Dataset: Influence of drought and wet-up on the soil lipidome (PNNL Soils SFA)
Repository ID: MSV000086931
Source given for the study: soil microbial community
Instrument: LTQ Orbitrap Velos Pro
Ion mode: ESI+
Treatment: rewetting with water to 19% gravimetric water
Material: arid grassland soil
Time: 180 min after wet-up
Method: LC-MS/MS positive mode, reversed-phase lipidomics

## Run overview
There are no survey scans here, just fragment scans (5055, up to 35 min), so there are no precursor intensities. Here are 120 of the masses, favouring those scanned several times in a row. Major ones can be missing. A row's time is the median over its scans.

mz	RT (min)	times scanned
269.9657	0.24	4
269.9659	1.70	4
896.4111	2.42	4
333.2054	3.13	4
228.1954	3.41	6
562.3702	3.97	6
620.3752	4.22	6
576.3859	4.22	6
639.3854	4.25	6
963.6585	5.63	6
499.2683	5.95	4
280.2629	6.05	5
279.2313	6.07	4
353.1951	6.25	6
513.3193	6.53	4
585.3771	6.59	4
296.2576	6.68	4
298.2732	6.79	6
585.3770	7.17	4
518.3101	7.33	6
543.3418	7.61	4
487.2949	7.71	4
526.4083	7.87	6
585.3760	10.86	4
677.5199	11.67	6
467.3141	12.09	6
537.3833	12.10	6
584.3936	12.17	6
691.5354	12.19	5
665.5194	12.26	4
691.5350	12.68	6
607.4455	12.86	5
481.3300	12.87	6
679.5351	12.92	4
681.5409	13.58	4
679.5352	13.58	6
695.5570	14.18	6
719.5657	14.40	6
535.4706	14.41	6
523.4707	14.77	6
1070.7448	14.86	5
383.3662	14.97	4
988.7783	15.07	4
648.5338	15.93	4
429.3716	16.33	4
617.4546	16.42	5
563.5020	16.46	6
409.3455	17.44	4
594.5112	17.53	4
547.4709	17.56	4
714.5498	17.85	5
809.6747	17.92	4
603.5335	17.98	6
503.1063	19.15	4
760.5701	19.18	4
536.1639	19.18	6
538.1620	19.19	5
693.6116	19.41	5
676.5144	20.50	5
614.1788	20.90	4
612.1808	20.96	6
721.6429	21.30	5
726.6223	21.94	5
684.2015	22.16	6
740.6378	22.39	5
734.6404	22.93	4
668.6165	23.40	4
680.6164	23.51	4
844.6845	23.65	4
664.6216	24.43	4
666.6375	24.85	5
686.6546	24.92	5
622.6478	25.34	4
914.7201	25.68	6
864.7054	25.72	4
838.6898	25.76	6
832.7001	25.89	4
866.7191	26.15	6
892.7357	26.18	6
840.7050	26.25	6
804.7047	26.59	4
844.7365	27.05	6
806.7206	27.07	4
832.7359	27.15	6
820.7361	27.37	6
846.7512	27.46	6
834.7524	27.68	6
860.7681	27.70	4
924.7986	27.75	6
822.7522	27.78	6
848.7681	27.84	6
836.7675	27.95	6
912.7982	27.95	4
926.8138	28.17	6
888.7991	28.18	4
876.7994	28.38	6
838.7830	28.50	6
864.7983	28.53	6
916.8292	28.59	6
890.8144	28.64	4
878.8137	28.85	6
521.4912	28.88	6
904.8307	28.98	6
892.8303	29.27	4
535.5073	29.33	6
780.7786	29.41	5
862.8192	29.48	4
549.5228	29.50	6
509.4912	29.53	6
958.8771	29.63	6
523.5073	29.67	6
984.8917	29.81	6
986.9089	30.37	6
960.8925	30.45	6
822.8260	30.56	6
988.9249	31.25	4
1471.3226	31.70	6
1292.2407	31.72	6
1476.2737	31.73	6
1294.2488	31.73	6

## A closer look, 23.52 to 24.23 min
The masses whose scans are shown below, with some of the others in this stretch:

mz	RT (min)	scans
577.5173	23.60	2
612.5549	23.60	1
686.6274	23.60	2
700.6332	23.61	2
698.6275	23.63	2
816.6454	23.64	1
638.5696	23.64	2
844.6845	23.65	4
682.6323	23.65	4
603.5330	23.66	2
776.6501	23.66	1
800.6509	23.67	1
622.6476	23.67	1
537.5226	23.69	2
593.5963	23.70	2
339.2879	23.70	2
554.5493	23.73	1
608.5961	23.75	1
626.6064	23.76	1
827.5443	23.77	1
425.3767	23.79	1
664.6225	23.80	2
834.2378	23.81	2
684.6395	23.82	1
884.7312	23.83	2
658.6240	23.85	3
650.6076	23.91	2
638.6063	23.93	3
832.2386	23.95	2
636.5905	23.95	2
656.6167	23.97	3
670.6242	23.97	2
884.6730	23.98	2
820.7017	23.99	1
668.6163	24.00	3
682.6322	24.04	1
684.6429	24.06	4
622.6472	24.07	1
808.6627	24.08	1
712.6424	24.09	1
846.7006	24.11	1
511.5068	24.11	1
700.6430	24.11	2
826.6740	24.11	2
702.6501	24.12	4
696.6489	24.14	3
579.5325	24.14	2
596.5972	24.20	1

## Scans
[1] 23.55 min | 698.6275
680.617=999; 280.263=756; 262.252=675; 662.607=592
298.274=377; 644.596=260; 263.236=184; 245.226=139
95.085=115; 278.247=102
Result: Likely formula C42H83NO6 ([M+H]+, ion C42H84NO6+). Estimated probability 0.99. Class: Sphingolipids.
Peak assignments: m/z 95.085 C7H11+; m/z 245.226 C18H29+; m/z 262.252 C18H32N+; m/z 263.236 C18H31O+; m/z 278.247 C18H32NO+; m/z 280.263 C18H34NO+; m/z 298.274 C18H36NO2+; m/z 644.596 C42H78NO3+; m/z 662.607 C42H80NO4+; m/z 680.617 C42H82NO5+

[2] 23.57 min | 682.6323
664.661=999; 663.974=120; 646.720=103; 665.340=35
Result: The ion is C42H84NO5+. This scan alone may not settle the call. Much of the strong signal is not assigned to this ion.

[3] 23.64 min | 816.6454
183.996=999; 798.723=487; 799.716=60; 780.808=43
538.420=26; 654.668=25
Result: Tentative composition C46H91NO8P+. This scan alone may not settle the call.

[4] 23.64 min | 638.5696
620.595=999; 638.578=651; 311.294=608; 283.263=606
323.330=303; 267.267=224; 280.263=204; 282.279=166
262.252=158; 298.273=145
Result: Tentative composition C39H76NO5+. Estimated probability 0.80.
Peak assignments: m/z 262.252 C18H32N+; m/z 267.267 C18H35O+; m/z 280.263 C18H34NO+; m/z 282.279 C18H36NO+; m/z 283.263 C18H35O2+; m/z 298.273 C18H36NO2+; m/z 311.294 C20H39O2+; m/z 323.330 C22H43O+

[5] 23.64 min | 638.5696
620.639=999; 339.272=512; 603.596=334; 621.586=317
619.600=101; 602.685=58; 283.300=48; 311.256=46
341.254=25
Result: Tentative composition C39H76NO5+. This scan alone may not settle the call. Much of the strong signal is not assigned to this ion.

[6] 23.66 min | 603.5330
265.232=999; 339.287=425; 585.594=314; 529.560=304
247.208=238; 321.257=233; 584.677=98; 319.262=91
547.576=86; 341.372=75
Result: Tentative composition C39H71O4+.

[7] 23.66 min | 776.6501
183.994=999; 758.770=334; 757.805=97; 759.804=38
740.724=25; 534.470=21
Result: Tentative composition C44H91NO7P+. This scan alone may not settle the call.

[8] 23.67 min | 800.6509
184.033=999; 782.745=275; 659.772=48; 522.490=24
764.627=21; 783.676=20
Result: Tentative composition C46H91NO7P+. This scan alone may not settle the call. Much of the strong signal is not assigned to this ion.

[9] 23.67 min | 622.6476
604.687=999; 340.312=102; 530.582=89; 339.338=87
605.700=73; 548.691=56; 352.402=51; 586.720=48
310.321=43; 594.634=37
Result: Reads as inorganic or metal-containing ion. This scan alone may not settle the call. Estimated probability 0.78.

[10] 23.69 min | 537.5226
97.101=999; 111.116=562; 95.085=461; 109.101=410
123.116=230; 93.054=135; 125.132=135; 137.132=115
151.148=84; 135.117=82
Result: Likely formula C35H68O3 ([M+H]+, ion C35H69O3+). Estimated probability 0.81.
Peak assignments: m/z 93.054 C3H9O3+; m/z 95.085 C7H11+; m/z 97.101 C7H13+; m/z 109.101 C8H13+; m/z 111.116 C8H15+; m/z 123.116 C9H15+; m/z 125.132 C9H17+; m/z 135.117 C10H15+; m/z 137.132 C10H17+; m/z 151.148 C11H19+

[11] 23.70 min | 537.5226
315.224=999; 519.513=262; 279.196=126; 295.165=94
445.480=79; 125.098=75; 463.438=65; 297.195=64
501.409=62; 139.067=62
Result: Tentative composition C35H69O3+. This scan alone may not settle the call.

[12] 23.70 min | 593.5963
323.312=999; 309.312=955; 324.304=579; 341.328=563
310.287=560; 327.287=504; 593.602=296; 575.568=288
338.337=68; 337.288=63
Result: The ion is C38H77N2O2+. This scan alone may not settle the call.

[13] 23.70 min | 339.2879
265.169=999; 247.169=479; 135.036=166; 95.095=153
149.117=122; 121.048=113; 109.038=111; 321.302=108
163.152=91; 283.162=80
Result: The ion is C21H39O3+. This scan alone may not settle the call. Much of the strong signal is not assigned to this ion.

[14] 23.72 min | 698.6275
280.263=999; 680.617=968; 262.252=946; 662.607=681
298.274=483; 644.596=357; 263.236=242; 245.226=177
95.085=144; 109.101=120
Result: Likely formula C42H83NO6 ([M+H]+, ion C42H84NO6+). Estimated probability 0.99. Class: Sphingolipids.
Peak assignments: m/z 95.085 C7H11+; m/z 109.101 C8H13+; m/z 245.226 C18H29+; m/z 262.252 C18H32N+; m/z 263.236 C18H31O+; m/z 280.263 C18H34NO+; m/z 298.274 C18H36NO2+; m/z 644.596 C42H78NO3+; m/z 662.607 C42H80NO4+; m/z 680.617 C42H82NO5+

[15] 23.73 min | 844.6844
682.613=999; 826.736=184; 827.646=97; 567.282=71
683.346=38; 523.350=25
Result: Tentative composition C48H94NO10+. This scan alone may not settle the call. Estimated probability 0.70.
Peak assignments: m/z 682.613 C45H80NO3+

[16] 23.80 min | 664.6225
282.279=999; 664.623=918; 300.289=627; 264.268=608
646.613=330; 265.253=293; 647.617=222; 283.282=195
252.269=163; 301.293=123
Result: A weak lead: Cer 42:2;O3, C42H81NO4, [M+H]+. Estimated probability 0.65.
Peak assignments: m/z 252.269 C17H34N+; m/z 264.268 C18H34N+; m/z 282.279 C18H36NO+; m/z 300.289 C18H38NO2+; m/z 646.613 C42H80NO3+; m/z 664.623 C42H82NO4+ (precursor)

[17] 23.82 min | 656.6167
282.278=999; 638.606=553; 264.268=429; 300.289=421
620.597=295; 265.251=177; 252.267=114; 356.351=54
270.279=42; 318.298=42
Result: A weak lead: Cer 40:0;O4, C40H81NO5, [M+H]+. Estimated probability 0.55.
Peak assignments: m/z 252.267 C17H34N+; m/z 264.268 C18H34N+; m/z 265.251 C18H33O+; m/z 270.279 C17H36NO+; m/z 282.278 C18H36NO+; m/z 300.289 C18H38NO2+; m/z 318.298 C18H40NO3+; m/z 356.351 C22H46NO2+; m/z 620.597 C40H78NO3+; m/z 638.606 C40H80NO4+

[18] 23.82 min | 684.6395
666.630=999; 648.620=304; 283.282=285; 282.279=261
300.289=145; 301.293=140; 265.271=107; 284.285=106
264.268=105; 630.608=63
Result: The ion is C42H84NO5+. What was isolated is the M+2 isotope of that ion.

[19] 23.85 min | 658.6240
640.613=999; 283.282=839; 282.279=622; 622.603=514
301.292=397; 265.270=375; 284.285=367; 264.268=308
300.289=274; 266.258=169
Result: Tentative composition C40H82NO5+. What was isolated is the M+2 isotope of that ion.

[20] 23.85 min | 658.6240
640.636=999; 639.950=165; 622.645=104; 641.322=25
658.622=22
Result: The ion is C40H82NO5+. What was isolated is the M+2 isotope of that ion.

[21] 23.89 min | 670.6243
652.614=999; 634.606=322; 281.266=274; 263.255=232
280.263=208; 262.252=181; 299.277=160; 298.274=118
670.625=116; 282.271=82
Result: Tentative composition C41H82NO5+. What was isolated is the M+2 isotope of that ion.

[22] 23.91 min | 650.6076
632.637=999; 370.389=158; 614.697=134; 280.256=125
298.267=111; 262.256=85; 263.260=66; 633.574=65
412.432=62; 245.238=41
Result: The ion is C41H80NO4+. This scan alone may not settle the call. Much of the strong signal is not assigned to this ion.

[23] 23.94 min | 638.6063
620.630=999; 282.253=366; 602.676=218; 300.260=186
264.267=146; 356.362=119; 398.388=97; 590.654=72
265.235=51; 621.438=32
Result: Tentative composition C40H80NO4+. Much of the strong signal is not assigned to this ion.

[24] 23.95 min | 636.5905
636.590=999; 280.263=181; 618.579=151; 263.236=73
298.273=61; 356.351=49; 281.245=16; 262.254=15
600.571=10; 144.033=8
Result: Probably Cer 40:2;O3, C40H77NO4, as [M+H]+. Estimated probability 0.80.
Peak assignments: m/z 263.236 C18H31O+; m/z 280.263 C18H34NO+; m/z 298.273 C18H36NO2+; m/z 356.351 C22H46NO2+; m/z 600.571 C40H74NO2+; m/z 618.579 C40H76NO3+; m/z 636.590 C40H78NO4+ (precursor)

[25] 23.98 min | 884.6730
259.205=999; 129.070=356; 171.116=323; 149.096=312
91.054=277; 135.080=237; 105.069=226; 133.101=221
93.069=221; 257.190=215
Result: Likely formula C57H86O6 ([M+NH4]+, ion C57H90NO6+). Estimated probability 0.99. Class: Glycerolipids.
Peak assignments: m/z 91.054 C7H7+; m/z 93.069 C7H9+; m/z 105.069 C8H9+; m/z 129.070 C10H9+; m/z 133.101 C10H13+; m/z 135.080 C9H11O+; m/z 149.096 C10H13O+; m/z 171.116 C13H15+; m/z 257.190 C18H25O+; m/z 259.205 C18H27O+

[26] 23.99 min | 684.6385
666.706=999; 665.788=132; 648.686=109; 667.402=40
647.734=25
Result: The ion is C42H84NO5+. What was isolated is the M+2 isotope of that ion.

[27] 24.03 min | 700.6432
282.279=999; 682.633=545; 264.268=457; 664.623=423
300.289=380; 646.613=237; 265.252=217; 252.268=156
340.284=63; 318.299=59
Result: Likely formula C42H85NO6 ([M+H]+, ion C42H86NO6+). Estimated probability 0.99. Class: Sphingolipids.
Peak assignments: m/z 252.268 C17H34N+; m/z 264.268 C18H34N+; m/z 265.252 C18H33O+; m/z 282.279 C18H36NO+; m/z 300.289 C18H38NO2+; m/z 318.299 C18H40NO3+; m/z 340.284 C20H38NO3+; m/z 646.613 C42H80NO3+; m/z 664.623 C42H82NO4+; m/z 682.633 C42H84NO5+

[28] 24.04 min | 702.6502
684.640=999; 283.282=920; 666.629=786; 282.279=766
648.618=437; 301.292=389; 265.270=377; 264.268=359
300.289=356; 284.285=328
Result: Tentative composition C42H86NO6+. What was isolated is the M+2 isotope of that ion.

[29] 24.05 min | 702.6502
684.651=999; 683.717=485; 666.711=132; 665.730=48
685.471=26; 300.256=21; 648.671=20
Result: Tentative composition C42H86NO6+. What was isolated is the M+2 isotope of that ion.

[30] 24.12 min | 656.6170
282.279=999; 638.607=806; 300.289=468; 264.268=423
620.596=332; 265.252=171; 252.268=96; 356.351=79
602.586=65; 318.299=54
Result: A weak lead: Cer 40:0;O4, C40H81NO5, [M+H]+. Estimated probability 0.55.
Peak assignments: m/z 252.268 C17H34N+; m/z 264.268 C18H34N+; m/z 265.252 C18H33O+; m/z 282.279 C18H36NO+; m/z 300.289 C18H38NO2+; m/z 318.299 C18H40NO3+; m/z 356.351 C22H46NO2+; m/z 602.586 C40H76NO2+; m/z 620.596 C40H78NO3+; m/z 638.607 C40H80NO4+

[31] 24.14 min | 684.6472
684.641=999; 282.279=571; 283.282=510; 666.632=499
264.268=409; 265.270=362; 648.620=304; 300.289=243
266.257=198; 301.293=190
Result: No confident formula. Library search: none.

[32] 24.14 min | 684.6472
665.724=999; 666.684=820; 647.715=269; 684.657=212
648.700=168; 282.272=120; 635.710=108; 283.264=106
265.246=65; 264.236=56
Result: Tentative composition C42H86NO5+. Much of the strong signal is not assigned to this ion.

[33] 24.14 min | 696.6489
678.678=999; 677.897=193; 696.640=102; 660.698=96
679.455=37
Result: The ion is C43H86NO5+. This scan alone may not settle the call. Much of the strong signal is not assigned to this ion.

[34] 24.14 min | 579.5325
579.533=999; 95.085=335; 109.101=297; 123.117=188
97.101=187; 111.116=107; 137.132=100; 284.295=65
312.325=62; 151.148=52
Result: Tentative composition C37H71O4+.
Peak assignments: m/z 95.085 C7H11+; m/z 97.101 C7H13+; m/z 109.101 C8H13+; m/z 111.116 C8H15+; m/z 123.117 C9H15+; m/z 137.132 C10H17+; m/z 151.148 C11H19+; m/z 579.533 C37H71O4+ (precursor)

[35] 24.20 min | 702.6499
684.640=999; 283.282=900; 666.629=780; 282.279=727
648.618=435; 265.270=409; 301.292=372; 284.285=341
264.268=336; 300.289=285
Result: Tentative composition C42H86NO6+. What was isolated is the M+2 isotope of that ion.

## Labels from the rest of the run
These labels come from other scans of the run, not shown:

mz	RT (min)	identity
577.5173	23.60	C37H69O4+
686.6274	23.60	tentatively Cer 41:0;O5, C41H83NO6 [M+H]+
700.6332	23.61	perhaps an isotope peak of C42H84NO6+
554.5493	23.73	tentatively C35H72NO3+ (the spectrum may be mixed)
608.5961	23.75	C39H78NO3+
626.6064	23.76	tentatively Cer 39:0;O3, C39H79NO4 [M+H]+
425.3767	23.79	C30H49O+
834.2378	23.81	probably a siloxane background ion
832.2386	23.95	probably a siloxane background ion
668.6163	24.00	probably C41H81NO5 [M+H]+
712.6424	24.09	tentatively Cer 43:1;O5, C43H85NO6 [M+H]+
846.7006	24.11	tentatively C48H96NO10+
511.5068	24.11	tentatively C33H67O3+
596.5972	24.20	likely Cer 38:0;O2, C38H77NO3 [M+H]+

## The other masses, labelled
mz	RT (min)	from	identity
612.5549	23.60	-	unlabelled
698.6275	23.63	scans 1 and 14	probably C42H83NO6 [M+H]+
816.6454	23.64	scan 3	tentatively C46H91NO8P+
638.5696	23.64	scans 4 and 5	tentatively C39H76NO5+
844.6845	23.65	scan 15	tentatively C48H94NO10+
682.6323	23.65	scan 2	probably C42H84NO5+ (the spectrum may be mixed)
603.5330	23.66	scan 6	tentatively C39H71O4+
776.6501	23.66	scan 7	tentatively C44H91NO7P+
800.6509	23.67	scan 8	tentatively C46H91NO7P+ (the spectrum may be mixed)
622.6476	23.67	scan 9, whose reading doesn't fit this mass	unlabelled
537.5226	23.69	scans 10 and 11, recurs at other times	probably C35H68O3 [M+H]+ (perhaps background, or a peak's tail)
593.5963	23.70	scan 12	probably C38H77N2O2+
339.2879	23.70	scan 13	probably C21H39O3+ (the spectrum may be mixed)
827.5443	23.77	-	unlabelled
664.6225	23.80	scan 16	tentatively Cer 42:2;O3, C42H81NO4 [M+H]+
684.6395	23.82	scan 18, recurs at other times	perhaps an isotope peak of C42H84NO5+ (perhaps background, or a peak's tail)
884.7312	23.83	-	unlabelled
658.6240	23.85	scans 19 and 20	perhaps an isotope peak of C40H82NO5+
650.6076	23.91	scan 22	probably C41H80NO4+ (the spectrum may be mixed)
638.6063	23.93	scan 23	tentatively C40H80NO4+ (the spectrum may be mixed)
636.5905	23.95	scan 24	likely Cer 40:2;O3, C40H77NO4 [M+H]+
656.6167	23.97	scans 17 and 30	tentatively Cer 40:0;O4, C40H81NO5 [M+H]+
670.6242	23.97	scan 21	perhaps an isotope peak of C41H82NO5+
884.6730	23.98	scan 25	probably C57H86O6 [M+NH4]+
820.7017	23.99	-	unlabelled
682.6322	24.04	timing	probably [M+H-H2O]+ of the molecule that gives 700.6430 (C42H85NO6)
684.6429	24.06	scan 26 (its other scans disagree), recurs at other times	perhaps an isotope peak of C42H84NO5+ (perhaps background, or a peak's tail)
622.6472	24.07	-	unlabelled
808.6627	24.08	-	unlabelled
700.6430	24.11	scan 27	probably C42H85NO6 [M+H]+
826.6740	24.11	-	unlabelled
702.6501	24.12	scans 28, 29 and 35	perhaps an isotope peak of C42H86NO6+
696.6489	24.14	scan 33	probably C43H86NO5+ (the spectrum may be mixed)
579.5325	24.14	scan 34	tentatively C37H71O4+

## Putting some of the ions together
- At 24.11 min, 2 masses probably come from one molecule, C42H85NO6: 700.6430 [M+H]+ and 682.6322 [M+H-H2O]+.